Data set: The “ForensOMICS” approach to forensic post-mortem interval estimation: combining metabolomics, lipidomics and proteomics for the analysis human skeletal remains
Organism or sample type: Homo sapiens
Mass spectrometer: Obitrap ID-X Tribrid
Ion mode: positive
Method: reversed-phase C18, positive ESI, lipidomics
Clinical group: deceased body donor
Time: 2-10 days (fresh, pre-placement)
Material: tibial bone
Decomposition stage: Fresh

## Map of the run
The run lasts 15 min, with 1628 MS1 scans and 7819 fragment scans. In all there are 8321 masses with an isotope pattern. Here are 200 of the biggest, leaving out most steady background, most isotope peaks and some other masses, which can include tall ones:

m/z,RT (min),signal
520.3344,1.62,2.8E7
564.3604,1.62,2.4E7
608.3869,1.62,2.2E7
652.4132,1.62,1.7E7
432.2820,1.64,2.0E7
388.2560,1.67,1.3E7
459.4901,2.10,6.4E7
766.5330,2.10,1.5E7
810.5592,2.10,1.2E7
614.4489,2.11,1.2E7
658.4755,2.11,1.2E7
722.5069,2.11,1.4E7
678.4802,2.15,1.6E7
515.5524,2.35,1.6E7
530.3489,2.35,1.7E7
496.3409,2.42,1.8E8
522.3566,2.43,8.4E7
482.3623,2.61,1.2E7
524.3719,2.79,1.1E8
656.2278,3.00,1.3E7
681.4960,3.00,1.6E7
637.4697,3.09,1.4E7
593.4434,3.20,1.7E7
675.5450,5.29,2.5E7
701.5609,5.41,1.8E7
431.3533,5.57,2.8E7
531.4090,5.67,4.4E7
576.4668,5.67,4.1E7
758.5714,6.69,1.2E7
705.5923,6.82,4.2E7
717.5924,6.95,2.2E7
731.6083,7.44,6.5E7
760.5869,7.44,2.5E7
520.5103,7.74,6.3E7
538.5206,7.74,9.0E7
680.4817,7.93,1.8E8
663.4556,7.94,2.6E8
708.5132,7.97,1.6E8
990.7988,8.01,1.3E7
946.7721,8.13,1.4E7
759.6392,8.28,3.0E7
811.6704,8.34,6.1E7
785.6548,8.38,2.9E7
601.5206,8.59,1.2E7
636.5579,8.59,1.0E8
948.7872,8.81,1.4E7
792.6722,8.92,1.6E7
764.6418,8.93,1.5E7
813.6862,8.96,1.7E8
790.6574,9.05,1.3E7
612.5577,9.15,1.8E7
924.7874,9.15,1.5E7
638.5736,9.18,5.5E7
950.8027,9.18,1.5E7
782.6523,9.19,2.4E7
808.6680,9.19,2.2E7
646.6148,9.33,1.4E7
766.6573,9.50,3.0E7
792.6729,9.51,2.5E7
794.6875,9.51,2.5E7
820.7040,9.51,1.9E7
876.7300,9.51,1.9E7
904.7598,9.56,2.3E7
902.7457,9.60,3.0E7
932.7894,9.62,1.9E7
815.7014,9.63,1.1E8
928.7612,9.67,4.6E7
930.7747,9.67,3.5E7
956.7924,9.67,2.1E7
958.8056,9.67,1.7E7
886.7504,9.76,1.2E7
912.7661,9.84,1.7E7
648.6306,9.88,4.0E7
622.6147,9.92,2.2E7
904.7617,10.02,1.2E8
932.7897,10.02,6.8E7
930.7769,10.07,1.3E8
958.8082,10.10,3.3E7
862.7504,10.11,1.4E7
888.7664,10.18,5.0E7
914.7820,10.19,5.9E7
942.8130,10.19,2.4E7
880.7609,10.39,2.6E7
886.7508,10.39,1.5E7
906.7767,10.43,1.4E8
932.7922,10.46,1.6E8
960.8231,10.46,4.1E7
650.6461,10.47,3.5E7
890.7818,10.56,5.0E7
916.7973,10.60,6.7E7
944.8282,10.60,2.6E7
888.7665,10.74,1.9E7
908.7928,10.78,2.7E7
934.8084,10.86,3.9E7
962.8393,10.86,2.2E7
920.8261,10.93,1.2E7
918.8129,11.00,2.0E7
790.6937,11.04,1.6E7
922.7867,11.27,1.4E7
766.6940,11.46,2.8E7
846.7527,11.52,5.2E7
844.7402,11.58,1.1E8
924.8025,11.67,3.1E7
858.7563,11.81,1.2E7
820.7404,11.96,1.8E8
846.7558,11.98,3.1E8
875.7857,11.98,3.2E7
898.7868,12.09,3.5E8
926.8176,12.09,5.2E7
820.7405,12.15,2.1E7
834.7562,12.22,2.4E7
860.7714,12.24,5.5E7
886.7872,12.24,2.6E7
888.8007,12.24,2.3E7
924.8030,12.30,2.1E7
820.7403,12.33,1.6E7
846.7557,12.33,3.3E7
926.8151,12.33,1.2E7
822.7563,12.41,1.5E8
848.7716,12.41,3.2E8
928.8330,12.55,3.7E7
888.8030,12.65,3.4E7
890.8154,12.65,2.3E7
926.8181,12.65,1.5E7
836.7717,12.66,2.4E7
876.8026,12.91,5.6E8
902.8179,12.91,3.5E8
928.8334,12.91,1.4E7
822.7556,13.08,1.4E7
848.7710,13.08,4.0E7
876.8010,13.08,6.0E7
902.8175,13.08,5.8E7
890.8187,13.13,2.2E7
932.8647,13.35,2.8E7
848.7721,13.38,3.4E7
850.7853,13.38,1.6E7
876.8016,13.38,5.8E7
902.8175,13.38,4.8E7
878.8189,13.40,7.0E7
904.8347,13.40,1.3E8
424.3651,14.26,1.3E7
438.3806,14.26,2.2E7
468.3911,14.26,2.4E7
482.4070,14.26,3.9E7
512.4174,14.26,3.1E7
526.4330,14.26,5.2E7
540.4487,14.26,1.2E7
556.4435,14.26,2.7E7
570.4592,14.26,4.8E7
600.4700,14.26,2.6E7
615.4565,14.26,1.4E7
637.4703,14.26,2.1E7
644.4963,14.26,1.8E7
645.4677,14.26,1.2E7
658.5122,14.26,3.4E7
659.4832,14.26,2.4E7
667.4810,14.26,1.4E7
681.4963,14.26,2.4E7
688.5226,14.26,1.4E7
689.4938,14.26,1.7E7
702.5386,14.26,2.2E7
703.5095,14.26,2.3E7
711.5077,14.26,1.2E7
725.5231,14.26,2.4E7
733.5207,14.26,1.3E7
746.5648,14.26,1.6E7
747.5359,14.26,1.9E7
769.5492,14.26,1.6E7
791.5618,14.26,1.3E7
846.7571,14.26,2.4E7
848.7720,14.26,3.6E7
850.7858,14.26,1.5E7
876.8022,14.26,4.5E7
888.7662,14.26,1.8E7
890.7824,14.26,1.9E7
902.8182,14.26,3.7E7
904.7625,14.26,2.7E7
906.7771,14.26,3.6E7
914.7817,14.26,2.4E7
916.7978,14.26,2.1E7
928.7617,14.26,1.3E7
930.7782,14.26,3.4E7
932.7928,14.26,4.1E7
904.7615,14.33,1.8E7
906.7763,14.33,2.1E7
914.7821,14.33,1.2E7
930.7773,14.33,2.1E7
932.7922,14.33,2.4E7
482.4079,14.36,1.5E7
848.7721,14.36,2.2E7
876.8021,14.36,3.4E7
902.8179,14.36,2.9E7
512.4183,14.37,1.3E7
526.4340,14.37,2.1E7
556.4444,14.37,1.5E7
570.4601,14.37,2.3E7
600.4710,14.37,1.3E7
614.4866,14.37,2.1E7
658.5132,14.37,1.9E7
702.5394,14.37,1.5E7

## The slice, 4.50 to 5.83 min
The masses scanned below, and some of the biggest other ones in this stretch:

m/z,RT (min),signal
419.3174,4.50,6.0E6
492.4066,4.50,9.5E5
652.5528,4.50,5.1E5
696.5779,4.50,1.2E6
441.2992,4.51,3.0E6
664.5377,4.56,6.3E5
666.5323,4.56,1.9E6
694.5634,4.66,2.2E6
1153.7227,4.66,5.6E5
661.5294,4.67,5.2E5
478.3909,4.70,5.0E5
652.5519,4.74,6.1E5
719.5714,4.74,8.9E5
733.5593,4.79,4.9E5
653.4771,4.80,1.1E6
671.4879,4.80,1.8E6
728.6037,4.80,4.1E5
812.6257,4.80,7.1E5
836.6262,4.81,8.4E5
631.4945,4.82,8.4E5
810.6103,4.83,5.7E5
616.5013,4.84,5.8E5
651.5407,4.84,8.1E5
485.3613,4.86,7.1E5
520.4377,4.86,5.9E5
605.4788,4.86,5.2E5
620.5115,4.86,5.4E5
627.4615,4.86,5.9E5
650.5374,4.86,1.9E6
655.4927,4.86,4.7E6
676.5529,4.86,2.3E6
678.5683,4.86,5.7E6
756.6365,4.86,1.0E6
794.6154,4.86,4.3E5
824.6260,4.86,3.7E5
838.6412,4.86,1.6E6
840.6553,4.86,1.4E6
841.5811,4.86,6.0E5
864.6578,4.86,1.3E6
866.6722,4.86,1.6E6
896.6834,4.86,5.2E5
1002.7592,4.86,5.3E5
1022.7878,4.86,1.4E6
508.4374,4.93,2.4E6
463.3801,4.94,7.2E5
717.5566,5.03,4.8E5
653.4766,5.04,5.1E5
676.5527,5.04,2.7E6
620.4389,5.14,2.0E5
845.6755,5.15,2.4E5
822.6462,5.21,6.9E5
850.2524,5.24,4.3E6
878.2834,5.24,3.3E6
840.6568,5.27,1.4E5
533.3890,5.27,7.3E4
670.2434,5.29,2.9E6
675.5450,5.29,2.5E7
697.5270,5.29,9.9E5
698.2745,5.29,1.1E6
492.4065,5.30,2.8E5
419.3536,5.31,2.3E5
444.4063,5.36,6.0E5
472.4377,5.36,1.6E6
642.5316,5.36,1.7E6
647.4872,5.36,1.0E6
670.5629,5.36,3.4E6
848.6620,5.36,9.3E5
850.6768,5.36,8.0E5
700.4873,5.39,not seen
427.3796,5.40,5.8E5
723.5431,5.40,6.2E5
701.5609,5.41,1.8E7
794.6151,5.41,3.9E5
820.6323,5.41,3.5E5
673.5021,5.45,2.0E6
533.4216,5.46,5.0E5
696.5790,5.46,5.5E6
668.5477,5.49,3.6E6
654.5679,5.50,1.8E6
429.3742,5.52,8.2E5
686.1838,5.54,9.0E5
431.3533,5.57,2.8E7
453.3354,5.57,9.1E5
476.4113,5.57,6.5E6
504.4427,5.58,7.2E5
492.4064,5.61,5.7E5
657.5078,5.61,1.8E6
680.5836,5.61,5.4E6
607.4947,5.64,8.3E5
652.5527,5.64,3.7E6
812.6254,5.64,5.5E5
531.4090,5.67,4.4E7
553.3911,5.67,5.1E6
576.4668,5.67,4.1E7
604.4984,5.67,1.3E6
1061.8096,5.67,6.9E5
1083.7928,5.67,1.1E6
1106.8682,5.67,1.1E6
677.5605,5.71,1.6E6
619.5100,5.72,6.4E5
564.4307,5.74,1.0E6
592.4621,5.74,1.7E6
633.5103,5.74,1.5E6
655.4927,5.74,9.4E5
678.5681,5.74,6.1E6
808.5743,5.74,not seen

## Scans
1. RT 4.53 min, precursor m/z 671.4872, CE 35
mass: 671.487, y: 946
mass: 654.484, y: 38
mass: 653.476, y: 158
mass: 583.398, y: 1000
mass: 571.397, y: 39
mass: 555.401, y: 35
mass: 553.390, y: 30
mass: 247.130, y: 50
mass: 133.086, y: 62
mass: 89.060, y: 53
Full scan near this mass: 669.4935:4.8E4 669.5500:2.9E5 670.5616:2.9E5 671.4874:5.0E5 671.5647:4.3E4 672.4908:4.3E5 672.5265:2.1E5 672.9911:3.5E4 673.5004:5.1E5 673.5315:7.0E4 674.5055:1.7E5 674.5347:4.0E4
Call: Ion formula probably C39H68NaO7+.
Peak assignments:
247.130 C13H20NaO3+
583.398 C34H56NaO6+ (C5H12O lost)
653.476 C39H66NaO6+ (H2O lost)
671.487 precursor

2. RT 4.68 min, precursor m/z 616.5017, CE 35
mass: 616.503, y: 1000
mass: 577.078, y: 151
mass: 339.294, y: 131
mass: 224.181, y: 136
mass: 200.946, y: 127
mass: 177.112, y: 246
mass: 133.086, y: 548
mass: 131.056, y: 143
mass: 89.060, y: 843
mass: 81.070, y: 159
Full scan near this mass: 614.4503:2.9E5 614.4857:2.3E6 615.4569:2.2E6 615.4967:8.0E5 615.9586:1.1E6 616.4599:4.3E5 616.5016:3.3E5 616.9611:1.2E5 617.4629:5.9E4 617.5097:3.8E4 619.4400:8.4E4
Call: Small ions: 89.060 C4H9O2+, 81.070 C6H9+. The spectrum may be mixed.

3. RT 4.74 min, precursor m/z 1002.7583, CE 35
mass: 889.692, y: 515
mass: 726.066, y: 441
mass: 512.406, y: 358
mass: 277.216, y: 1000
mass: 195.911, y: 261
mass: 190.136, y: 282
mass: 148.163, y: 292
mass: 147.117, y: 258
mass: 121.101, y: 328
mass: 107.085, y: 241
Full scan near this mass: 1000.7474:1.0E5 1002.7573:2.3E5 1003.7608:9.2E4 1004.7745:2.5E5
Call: Small ions: 147.117 C11H15+, 121.101 C9H13+, 107.085 C8H11+.

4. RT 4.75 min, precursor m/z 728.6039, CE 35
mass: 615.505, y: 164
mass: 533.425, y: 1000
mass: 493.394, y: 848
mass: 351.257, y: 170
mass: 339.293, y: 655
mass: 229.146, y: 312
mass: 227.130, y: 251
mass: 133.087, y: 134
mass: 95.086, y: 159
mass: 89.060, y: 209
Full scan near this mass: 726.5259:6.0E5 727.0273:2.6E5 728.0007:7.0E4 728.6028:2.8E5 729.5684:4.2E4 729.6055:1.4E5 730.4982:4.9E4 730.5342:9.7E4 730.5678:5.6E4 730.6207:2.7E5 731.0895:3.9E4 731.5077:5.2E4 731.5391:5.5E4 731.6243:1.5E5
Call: Ion formula probably C42H82NO8+. This spectrum alone may not be enough to confirm it.
Peak assignments:
95.086 C7H11+
227.130 C15H17NO+•
229.146 C15H19NO+•
339.293 C24H37N+•
351.257 C24H33NO+•

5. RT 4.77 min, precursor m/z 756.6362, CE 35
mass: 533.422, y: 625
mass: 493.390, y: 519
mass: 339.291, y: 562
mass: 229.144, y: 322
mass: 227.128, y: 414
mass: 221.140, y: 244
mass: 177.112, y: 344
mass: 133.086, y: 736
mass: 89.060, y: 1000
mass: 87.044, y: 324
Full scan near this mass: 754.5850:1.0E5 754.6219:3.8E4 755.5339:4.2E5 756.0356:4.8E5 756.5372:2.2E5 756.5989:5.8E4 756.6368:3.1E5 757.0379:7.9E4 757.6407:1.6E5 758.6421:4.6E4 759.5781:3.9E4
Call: Ion formula probably C44H86NO8+. A better scan would help confirm this. The spectrum may be mixed.
Peak assignments:
87.044 C4H7O2+
227.128 C12H19O4+
229.144 C12H21O4+
339.291 C21H39O3+

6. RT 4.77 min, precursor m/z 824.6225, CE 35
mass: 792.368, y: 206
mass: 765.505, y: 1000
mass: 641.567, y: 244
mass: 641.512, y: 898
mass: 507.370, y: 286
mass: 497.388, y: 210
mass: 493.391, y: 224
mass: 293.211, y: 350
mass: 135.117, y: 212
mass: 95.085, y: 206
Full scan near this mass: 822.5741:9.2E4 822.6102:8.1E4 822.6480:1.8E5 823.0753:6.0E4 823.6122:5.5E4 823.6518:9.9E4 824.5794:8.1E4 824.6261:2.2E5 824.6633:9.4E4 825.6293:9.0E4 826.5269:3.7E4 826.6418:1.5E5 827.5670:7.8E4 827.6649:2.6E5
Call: Small ions: 135.117 C10H15+, 95.085 C7H11+.

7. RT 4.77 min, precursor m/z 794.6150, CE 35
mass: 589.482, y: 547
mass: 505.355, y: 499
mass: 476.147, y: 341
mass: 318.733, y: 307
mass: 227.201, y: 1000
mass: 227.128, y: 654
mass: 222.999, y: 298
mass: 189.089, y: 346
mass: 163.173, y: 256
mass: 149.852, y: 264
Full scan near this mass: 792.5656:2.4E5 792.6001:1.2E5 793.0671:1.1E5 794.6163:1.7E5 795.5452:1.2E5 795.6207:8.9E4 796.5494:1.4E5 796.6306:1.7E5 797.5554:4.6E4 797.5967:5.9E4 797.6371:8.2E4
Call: Ion formula probably C46H84NO9+. Another ion of the same compound would help confirm this.

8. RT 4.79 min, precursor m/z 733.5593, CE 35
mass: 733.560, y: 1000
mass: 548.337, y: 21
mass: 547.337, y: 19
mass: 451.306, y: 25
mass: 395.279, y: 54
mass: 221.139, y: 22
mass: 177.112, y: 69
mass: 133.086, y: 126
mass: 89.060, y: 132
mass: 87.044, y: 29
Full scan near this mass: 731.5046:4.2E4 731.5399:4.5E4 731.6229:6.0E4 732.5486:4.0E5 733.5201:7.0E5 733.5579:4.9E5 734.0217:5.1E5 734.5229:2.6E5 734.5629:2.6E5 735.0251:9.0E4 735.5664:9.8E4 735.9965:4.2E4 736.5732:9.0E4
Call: Small ions: 89.060 C4H9O2+, 87.044 C4H7O2+. Ranked ion formulas (unconfirmed): C39H77N2O10+, score 0.08. The spectrum may be mixed.

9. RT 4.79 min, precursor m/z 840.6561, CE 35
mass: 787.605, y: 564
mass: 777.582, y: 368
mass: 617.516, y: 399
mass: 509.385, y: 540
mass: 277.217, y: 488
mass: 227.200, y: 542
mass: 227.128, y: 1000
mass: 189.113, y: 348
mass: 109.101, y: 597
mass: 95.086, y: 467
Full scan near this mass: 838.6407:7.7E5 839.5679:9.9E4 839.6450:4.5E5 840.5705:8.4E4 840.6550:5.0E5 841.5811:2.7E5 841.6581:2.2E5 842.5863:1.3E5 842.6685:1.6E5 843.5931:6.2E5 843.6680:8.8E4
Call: Small ions: 109.101 C8H13+, 95.086 C7H11+.

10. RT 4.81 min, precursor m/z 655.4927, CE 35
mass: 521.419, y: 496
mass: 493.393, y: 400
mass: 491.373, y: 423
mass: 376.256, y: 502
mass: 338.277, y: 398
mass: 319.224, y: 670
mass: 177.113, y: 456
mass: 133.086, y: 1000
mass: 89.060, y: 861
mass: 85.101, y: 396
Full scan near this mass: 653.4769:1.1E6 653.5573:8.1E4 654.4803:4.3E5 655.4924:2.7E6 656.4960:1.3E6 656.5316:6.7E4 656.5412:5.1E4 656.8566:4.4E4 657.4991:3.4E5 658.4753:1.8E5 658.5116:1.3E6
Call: Ion formula probably C39H68NaO6+. A better scan would help confirm this.
Peak assignments:
85.101 C6H13+
319.224 C18H32NaO3+

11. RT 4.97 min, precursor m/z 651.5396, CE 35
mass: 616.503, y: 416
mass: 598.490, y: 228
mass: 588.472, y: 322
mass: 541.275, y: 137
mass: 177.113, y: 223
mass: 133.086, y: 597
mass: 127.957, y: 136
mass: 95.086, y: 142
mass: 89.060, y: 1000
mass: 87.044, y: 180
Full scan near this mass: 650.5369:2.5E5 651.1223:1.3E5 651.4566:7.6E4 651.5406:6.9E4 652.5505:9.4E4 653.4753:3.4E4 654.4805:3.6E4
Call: Ion formula probably C39H72NO6+. The spectrum may be mixed.

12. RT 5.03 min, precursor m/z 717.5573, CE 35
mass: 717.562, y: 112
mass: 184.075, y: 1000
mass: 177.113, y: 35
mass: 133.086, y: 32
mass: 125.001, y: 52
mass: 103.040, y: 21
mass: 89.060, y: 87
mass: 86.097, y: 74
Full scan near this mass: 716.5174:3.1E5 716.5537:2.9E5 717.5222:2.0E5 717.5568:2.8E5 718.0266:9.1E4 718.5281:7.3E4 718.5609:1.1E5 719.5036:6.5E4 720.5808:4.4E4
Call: Ion formula probably C39H78N2O7P+. The spectrum may be mixed.
Peak assignments:
86.097 C5H12N+
125.001 C2H6O4P+
184.075 C12H10NO+
717.562 precursor

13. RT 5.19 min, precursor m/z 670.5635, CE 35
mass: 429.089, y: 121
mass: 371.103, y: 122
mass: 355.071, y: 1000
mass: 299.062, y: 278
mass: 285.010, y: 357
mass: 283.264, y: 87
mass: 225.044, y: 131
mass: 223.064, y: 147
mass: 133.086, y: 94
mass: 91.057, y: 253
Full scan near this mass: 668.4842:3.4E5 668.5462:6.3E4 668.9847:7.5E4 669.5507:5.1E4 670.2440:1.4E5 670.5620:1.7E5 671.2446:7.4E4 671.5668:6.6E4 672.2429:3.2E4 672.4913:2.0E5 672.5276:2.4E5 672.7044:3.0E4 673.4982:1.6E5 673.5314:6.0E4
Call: Reads as siloxane background ion.

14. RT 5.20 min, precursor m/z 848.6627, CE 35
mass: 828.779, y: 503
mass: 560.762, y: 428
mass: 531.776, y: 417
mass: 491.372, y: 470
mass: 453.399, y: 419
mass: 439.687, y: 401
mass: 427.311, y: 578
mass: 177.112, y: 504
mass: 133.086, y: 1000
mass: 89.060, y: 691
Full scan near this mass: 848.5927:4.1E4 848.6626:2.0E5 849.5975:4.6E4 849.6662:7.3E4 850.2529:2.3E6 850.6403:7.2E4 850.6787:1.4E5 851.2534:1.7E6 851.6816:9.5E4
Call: Small ions: 89.060 C4H9O2+.

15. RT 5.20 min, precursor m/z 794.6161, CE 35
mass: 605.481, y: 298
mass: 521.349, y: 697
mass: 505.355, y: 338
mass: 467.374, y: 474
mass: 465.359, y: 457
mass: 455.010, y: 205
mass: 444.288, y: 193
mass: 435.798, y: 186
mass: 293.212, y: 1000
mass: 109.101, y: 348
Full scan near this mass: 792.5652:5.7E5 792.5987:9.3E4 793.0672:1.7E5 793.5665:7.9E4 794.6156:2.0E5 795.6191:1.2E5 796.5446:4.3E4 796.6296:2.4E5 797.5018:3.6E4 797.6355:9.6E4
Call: Ion formula probably C46H84NO9+. Another ion of the same compound would help confirm this.
Peak assignments:
109.101 C8H13+
293.212 C18H29O3+
465.359 C28H49O5+
467.374 C28H51O5+
505.355 C30H49O6+
521.349 C30H49O7+

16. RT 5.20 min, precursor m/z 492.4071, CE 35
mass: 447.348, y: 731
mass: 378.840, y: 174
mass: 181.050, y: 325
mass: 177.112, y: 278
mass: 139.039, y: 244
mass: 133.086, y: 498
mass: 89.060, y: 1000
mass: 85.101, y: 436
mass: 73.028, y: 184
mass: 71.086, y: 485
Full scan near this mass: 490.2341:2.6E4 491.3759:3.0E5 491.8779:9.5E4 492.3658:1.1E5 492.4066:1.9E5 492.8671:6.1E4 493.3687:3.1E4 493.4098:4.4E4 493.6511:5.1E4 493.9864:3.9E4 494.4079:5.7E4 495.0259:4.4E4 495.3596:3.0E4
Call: Precursor loses C2H7N to 447.348. Small ions: 139.039 C7H7O3+, 89.060 C4H9O2+, 85.101 C6H13+, 73.028 C3H5O2+, 71.086 C5H11+. The spectrum may be mixed.

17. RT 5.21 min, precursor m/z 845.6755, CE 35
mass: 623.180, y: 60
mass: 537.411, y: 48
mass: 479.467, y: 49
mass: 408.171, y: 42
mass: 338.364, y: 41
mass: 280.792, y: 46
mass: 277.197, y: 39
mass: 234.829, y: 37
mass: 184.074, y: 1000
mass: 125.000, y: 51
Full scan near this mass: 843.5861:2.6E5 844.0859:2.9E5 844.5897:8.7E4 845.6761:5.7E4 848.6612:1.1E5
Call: Ion formula probably C47H94N2O8P+.
Peak assignments:
125.000 C2H6O4P+
184.074 C5H15NO4P+

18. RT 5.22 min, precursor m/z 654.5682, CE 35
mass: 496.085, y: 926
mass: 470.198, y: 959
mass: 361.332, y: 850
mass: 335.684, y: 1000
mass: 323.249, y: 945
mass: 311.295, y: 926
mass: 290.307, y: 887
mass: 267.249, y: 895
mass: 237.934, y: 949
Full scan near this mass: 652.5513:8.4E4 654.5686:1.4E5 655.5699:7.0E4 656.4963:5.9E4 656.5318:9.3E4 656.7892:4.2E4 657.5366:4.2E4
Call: The ion is C39H76NO6+. A better scan would help confirm this. Much of the strong signal is not assigned to this ion.

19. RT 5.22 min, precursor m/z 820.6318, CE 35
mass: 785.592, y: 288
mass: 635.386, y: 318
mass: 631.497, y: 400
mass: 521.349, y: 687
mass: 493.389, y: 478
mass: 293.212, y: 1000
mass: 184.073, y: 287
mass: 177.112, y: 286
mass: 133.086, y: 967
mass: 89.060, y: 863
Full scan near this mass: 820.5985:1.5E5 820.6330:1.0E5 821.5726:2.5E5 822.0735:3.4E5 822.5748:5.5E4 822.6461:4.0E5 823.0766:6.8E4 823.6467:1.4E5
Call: Small ions: 89.060 C4H9O2+. The spectrum may be mixed.

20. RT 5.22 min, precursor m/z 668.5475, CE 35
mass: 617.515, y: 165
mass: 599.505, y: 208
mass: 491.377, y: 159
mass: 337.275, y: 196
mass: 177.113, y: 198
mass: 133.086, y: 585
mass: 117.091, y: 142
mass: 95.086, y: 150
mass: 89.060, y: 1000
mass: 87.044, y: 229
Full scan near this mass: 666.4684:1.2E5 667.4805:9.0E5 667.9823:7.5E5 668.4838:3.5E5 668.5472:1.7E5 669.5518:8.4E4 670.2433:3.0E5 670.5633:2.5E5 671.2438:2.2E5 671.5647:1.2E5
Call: Ion C39H74NO7+, likely [M+NH4]+ of C39H70O7; structure open. The spectrum may be mixed.
Peak assignments:
87.044 C4H7O2+
95.086 C7H11+
117.091 C6H13O2+
337.275 C21H37O3+

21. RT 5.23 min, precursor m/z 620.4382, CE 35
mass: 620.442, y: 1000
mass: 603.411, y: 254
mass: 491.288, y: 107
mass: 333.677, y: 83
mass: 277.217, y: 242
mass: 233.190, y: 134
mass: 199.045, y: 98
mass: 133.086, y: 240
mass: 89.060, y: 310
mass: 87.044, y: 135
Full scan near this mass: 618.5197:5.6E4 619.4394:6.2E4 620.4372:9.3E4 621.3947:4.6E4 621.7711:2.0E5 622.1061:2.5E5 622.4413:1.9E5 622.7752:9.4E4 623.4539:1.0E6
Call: Precursor loses NH3 to 603.411. Small ions: 89.060 C4H9O2+, 87.044 C4H7O2+.

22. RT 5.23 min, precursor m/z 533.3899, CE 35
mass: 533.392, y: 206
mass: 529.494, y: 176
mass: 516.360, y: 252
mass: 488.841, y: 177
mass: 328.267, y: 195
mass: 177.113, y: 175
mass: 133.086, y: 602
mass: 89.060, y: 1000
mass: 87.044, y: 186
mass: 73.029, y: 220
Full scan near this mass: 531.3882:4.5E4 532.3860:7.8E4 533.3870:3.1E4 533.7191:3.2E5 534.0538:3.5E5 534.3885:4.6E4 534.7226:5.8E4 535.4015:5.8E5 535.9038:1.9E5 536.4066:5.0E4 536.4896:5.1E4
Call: Small ions: 89.060 C4H9O2+, 87.044 C4H7O2+, 73.029 C3H5O2+. The spectrum may be mixed.

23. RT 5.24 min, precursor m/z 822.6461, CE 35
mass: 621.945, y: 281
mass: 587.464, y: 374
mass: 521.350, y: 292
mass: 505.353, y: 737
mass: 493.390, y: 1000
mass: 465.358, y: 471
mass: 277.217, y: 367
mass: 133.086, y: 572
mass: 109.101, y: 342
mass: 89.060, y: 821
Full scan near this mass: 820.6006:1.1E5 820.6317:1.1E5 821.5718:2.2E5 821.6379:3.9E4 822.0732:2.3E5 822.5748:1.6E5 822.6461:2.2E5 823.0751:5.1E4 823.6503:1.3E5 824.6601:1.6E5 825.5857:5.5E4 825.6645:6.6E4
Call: Small ions: 109.101 C8H13+, 89.060 C4H9O2+. The spectrum may be mixed.

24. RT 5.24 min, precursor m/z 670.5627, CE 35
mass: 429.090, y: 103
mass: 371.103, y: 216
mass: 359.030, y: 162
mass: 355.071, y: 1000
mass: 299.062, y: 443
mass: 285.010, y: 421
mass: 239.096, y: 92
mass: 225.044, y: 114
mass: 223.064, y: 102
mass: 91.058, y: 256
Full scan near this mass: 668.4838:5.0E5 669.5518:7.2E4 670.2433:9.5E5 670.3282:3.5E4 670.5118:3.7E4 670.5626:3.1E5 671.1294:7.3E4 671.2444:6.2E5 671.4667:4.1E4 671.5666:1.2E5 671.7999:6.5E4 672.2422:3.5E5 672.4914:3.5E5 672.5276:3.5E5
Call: Reads as siloxane background ion. The spectrum may be mixed.

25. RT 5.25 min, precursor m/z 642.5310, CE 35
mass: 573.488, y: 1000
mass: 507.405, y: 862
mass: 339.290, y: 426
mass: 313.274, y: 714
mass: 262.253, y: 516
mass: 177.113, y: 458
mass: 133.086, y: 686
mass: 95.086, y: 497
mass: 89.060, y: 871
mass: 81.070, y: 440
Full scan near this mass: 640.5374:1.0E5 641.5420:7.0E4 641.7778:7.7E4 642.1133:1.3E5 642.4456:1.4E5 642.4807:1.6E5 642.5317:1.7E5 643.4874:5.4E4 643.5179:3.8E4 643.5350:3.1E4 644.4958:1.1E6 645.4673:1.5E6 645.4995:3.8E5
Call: Ion formula probably C37H72NO7+. A better scan would help confirm this. The spectrum may be mixed.
Peak assignments:
81.070 C6H9+
95.086 C7H11+
262.253 C18H32N+
313.274 C19H37O3+
339.290 C21H39O3+

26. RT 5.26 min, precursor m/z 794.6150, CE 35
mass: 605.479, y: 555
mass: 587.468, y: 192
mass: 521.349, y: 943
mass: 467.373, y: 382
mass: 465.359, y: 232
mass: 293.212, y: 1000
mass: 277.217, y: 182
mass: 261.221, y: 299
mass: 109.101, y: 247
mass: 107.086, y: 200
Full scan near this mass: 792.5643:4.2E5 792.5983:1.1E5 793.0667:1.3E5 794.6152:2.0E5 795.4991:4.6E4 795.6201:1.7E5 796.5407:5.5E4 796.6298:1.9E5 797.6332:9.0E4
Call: Ion formula probably C46H84NO9+. Another ion of the same compound would help confirm this.
Peak assignments:
107.086 C8H11+
109.101 C8H13+
261.221 C18H29O+
277.217 C18H29O2+
293.212 C18H29O3+
465.359 C28H49O5+
467.373 C28H51O5+
521.349 C30H49O7+
587.468 C37H63O5+
605.479 C37H65O6+

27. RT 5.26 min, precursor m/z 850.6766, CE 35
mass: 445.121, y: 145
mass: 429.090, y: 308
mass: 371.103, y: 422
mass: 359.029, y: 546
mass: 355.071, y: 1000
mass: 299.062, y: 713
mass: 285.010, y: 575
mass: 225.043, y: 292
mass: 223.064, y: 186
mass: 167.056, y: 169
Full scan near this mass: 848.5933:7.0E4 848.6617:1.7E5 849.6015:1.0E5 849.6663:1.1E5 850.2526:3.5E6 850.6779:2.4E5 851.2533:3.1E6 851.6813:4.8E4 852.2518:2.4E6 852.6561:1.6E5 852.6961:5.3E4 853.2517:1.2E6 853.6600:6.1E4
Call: Reads as siloxane background ion. The spectrum may be mixed.

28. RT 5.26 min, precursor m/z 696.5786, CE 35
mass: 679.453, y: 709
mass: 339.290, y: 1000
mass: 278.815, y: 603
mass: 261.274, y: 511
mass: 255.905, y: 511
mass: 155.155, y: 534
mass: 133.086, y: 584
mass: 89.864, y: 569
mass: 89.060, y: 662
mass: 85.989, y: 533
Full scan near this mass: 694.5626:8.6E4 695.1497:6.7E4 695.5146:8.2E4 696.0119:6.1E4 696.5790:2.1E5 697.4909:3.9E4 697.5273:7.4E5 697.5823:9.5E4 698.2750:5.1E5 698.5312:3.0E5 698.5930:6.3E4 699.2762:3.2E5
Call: Ion formula probably C41H78NO7+. Much of the strong signal is not assigned to this ion.

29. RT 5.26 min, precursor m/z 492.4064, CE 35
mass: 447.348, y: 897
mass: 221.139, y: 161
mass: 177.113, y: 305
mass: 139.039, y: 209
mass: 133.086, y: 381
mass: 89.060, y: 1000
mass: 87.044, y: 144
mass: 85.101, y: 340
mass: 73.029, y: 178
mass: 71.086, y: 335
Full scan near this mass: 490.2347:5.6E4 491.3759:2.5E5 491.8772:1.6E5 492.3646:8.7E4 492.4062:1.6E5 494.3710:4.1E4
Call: Ion formula probably C30H54NO4+. This spectrum alone may not be enough to confirm it. The spectrum may be mixed.
Peak assignments:
71.086 C5H11+
73.029 C3H5O2+
85.101 C6H13+
87.044 C4H7O2+
139.039 C7H7O3+
447.348 C28H47O4+ (C2H7N lost)

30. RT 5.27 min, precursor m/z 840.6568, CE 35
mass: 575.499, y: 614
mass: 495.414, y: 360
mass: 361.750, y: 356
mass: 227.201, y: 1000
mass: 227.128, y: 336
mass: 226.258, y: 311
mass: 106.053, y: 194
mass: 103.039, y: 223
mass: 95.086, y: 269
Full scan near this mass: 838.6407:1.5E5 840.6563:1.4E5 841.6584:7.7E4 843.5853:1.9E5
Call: Small ions: 103.039 C4H7O3+, 95.086 C7H11+.

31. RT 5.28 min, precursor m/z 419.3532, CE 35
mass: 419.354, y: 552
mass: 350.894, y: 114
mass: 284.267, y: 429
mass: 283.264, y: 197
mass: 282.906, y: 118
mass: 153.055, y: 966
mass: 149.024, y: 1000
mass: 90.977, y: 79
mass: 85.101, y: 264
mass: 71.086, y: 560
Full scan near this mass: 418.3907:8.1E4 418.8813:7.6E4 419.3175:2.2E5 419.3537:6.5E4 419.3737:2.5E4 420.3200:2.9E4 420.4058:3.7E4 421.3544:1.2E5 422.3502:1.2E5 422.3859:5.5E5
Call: Ion C27H47O3+, likely [M+H]+ of C27H46O3; structure open. A better scan would help confirm this. The spectrum may be mixed.
Structure candidates for C27H46O3 [M+H]+, most likely first:
CCCCCCCCCCCCCCCCCCCCC1=CC(=O)C=C(OC)C1=O (in silico), p=7%
COc1c(O)cc(O)cc1CCC(C)CCCC(C)CCCC(C)CCC=C(C)C, p=3%
something else, p=90%
Peak assignments:
71.086 C5H11+
85.101 C6H13+
153.055 C8H9O3+
283.264 C18H35O2+
419.354 precursor

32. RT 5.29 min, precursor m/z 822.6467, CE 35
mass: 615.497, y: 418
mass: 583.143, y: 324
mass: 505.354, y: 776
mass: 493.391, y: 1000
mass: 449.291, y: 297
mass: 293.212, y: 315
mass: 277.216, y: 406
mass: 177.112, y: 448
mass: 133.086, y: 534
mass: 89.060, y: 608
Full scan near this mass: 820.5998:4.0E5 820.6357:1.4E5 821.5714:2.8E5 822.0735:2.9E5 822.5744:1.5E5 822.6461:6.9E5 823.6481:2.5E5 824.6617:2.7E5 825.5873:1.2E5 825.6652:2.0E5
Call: Small ions: 89.060 C4H9O2+.

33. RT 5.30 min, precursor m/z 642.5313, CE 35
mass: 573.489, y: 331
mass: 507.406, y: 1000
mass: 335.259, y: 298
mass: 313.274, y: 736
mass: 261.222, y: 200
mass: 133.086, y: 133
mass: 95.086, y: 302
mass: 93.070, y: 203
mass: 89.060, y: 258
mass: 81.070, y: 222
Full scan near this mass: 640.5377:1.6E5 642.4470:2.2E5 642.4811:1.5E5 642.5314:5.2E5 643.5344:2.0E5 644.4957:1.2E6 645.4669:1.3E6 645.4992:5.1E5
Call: Ion formula probably C37H72NO7+.
Peak assignments:
81.070 C6H9+
93.070 C7H9+
95.086 C7H11+
261.222 C18H29O+
313.274 C19H37O3+
335.259 C21H35O3+

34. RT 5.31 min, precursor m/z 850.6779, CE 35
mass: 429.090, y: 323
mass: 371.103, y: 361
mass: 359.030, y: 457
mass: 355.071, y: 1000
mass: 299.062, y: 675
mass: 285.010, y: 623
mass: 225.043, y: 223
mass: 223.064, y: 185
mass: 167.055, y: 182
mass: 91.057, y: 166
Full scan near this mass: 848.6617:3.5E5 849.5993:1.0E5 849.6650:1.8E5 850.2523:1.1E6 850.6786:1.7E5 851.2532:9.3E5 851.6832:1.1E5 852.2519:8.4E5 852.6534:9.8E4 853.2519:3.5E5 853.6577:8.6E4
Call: Reads as siloxane background ion. The spectrum may be mixed.

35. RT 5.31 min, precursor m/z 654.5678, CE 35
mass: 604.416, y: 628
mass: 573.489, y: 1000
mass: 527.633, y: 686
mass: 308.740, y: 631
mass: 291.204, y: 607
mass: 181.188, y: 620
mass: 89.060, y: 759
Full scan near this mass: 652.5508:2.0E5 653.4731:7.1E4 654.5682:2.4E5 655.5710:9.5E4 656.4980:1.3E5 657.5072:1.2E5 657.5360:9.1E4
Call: Ion formula probably C39H76NO6+. A better scan would help confirm this.

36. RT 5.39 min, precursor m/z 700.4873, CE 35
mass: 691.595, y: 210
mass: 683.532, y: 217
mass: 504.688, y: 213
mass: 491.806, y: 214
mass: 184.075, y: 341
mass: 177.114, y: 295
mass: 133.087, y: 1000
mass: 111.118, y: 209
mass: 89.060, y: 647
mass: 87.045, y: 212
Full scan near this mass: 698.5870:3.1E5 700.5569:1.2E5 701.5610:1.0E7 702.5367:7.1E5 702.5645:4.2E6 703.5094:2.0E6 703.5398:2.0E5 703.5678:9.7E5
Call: Small ions: 89.060 C4H9O2+, 87.045 C4H7O2+.

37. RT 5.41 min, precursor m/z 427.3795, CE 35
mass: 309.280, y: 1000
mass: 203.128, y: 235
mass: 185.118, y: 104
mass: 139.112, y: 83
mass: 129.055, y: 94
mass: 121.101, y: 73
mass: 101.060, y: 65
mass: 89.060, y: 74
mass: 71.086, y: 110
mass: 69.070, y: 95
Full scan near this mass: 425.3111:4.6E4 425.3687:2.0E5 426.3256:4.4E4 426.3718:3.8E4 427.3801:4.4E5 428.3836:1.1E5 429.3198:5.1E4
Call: [M+H]+ of C26H50O4; a weak lead is 2-(2-butoxyethoxy)ethyl (Z)-octadec-9-enoate, CCCCCCCCC=CCCCCCCCC(=O)OCCOCCOCCCC or something close to it. Likely class: Fatty Acyls.
Peak assignments:
69.070 C5H9+
71.086 C5H11+
101.060 C5H9O2+
121.101 C9H13+
129.055 C6H9O3+
139.112 C9H15O+
185.118 C10H17O3+
203.128 C10H19O4+
309.280 C20H37O2+

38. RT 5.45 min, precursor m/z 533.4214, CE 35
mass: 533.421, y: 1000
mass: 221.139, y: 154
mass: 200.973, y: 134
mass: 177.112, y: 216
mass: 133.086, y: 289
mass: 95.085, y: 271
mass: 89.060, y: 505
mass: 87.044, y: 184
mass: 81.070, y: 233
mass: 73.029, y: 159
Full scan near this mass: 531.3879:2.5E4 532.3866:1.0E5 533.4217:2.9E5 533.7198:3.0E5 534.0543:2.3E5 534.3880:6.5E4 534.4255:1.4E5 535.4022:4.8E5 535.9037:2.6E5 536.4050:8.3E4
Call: Small ions: 95.085 C7H11+, 89.060 C4H9O2+, 87.044 C4H7O2+, 81.070 C6H9+, 73.029 C3H5O2+. The spectrum may be mixed.

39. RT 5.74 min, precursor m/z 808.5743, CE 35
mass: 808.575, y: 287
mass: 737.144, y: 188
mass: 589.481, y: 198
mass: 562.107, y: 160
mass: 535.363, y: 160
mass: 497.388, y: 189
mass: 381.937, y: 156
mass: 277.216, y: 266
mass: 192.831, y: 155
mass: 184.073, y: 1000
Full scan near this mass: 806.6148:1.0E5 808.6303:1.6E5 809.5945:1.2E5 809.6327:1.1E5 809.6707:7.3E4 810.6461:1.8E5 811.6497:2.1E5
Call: Ion C42H83NO11P+, likely [M+H]+ of C42H82NO11P; structure open. A better scan would help confirm this.
Structure candidates for C42H82NO11P [M+H]+, most likely first:
CCCCCCCCCCCCCCCC(=O)OCC(COP(=O)([O-])OCC[N+](C)(C)C)OC(=O)CCCCCCCC1OOC(CCCCCCCC)O1, p=38%
something else, p=62%
Peak assignments:
184.073 C5H15NO4P+
277.216 C18H29O2+
808.575 precursor

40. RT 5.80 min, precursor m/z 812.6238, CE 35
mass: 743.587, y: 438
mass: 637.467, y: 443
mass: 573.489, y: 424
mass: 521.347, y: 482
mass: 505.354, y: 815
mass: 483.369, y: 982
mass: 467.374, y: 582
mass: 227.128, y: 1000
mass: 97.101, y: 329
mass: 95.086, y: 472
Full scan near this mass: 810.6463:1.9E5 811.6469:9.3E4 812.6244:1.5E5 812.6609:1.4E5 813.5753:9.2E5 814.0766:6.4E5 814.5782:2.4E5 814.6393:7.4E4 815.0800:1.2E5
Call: Small ions: 97.101 C7H13+, 95.086 C7H11+.

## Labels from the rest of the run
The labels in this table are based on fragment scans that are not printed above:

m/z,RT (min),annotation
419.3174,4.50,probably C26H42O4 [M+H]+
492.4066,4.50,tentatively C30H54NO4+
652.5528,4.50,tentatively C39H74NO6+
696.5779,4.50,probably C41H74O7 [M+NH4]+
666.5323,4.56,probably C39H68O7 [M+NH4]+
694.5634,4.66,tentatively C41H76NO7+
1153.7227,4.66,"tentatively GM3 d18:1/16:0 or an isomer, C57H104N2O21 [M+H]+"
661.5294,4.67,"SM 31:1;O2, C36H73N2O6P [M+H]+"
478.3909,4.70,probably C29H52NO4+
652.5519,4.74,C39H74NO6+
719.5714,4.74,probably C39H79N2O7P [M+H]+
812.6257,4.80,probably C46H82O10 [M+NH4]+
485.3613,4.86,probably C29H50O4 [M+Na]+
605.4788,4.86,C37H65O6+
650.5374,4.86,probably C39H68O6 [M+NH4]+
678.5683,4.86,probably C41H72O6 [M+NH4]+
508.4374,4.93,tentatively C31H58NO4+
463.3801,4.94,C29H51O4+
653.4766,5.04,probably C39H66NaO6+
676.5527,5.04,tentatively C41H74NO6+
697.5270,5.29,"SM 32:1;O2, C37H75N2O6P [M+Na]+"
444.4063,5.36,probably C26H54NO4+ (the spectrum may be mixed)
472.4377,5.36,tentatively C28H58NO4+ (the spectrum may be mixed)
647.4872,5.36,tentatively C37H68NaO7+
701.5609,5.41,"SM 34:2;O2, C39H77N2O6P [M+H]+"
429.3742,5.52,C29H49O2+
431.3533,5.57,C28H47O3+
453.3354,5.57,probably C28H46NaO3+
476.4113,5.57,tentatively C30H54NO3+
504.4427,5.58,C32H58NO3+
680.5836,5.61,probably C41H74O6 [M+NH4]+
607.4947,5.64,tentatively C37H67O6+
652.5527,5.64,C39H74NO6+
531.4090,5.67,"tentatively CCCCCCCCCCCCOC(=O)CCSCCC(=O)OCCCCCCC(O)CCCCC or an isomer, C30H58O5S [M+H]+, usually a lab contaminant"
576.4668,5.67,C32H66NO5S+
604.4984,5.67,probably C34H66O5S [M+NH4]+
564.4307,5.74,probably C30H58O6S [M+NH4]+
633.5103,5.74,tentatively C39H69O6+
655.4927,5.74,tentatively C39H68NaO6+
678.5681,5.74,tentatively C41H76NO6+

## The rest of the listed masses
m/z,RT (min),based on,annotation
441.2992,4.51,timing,probably [M+Na]+ of the molecule that gives 419.3174 (C26H42O4)
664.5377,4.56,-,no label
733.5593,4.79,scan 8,no label
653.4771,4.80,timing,probably an in-source fragment of the molecule that gives 671.4879 (tentatively C39H68NaO7+)
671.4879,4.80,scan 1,tentatively C39H68NaO7+
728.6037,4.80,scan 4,tentatively C42H82NO8+
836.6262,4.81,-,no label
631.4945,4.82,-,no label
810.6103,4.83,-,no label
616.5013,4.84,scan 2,no label
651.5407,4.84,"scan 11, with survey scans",probably an isotope peak of 650.5374
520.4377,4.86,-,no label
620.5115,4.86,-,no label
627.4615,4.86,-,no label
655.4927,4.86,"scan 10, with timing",probably [M+Na]+ of the molecule that gives 650.5374 (C39H68O6)
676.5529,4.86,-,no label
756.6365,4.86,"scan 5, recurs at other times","tentatively C44H86NO8+ (the spectrum may be mixed) (perhaps background, or a peak's tail)"
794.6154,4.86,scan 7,tentatively C46H84NO9+
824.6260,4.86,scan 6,no label
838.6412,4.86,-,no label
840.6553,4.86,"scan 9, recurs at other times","no label (perhaps background, or a peak's tail)"
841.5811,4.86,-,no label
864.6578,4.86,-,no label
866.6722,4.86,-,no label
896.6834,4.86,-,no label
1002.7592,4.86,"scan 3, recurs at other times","no label (perhaps background, or a peak's tail)"
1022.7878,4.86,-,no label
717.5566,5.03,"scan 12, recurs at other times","tentatively C39H78N2O7P+ (the spectrum may be mixed) (perhaps background, or a peak's tail)"
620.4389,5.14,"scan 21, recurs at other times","no label (perhaps background, or a peak's tail)"
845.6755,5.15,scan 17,tentatively C47H94N2O8P+
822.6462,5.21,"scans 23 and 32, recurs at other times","no label (perhaps background, or a peak's tail)"
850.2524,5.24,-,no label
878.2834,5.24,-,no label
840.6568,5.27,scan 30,no label
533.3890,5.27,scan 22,no label
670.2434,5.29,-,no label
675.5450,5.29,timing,probably [M+H]+ of the molecule that gives 697.5270 (SM 32:1;O2)
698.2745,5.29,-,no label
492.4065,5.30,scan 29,tentatively C30H54NO4+ (the spectrum may be mixed)
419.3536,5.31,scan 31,probably C27H46O3 [M+H]+ (the spectrum may be mixed)
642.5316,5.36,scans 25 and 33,tentatively C37H72NO7+ (the spectrum may be mixed)
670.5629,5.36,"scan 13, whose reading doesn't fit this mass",no label
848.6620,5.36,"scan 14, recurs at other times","no label (perhaps background, or a peak's tail)"
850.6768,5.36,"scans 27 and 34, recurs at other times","probably a siloxane background ion (perhaps background, or a peak's tail)"
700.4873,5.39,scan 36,no label
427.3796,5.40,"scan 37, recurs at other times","tentatively 2-(2-butoxyethoxy)ethyl (Z)-octadec-9-enoate or an isomer, C26H50O4 [M+H]+, usually a lab contaminant (perhaps background, or a peak's tail)"
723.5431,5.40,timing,probably [M+Na]+ of the molecule that gives 701.5609 (SM 34:2;O2)
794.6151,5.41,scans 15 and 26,tentatively C46H84NO9+
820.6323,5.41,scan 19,no label
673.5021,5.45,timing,probably [M+Na]+ of the molecule that gives 668.5477 (C39H70O7)
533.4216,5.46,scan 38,no label
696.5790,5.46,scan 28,tentatively C41H78NO7+ (the spectrum may be mixed)
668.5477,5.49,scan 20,probably C39H70O7 [M+NH4]+ (the spectrum may be mixed)
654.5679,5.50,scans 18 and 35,probably C39H76NO6+ (the spectrum may be mixed)
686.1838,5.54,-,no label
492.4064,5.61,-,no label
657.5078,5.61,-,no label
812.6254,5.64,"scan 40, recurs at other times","no label (perhaps background, or a peak's tail)"
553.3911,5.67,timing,"probably [M+Na]+ of the molecule that gives 531.4090 (tentatively CCCCCCCCCCCCOC(=O)CCSCCC(=O)OCCCCCCC(O)CCCCC or an isomer), usually a lab contaminant"
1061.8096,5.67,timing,"probably [2M+H]+ of the molecule that gives 531.4090 (tentatively CCCCCCCCCCCCOC(=O)CCSCCC(=O)OCCCCCCC(O)CCCCC or an isomer), usually a lab contaminant"
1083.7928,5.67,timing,"probably [2M+Na]+ of the molecule that gives 531.4090 (tentatively CCCCCCCCCCCCOC(=O)CCSCCC(=O)OCCCCCCC(O)CCCCC or an isomer), usually a lab contaminant"
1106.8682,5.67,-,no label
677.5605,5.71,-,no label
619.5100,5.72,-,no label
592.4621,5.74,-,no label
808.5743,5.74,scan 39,"probably C42H82NO11P [M+H]+ (not in the survey scan, so doubtful)"

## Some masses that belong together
- At 4.50 min, 2 masses probably come from one molecule, C26H42O4: 419.3174 [M+H]+ and 441.2992 [M+Na]+.
- At 4.86 min, 2 masses probably come from one molecule, C39H68O6: 650.5374 [M+NH4]+ and 655.4927 [M+Na]+.
- At 5.29 min, 2 masses probably come from one molecule, SM 32:1;O2 (C37H75N2O6P): 697.5270 [M+Na]+ and 675.5450 [M+H]+.
- At 5.41 min, 2 masses probably come from one molecule, SM 34:2;O2 (C39H77N2O6P): 701.5609 [M+H]+ and 723.5431 [M+Na]+.
- At 5.49 min, 2 masses probably come from one molecule, C39H70O7: 668.5477 [M+NH4]+ and 673.5021 [M+Na]+.
- At 5.67 min, 4 masses probably come from one molecule, tentatively CCCCCCCCCCCCOC(=O)CCSCCC(=O)OCCCCCCC(O)CCCCC or an isomer (C30H58O5S), usually a lab contaminant: 531.4090 [M+H]+, 553.3911 [M+Na]+, 1061.8096 [2M+H]+ and 1083.7928 [2M+Na]+.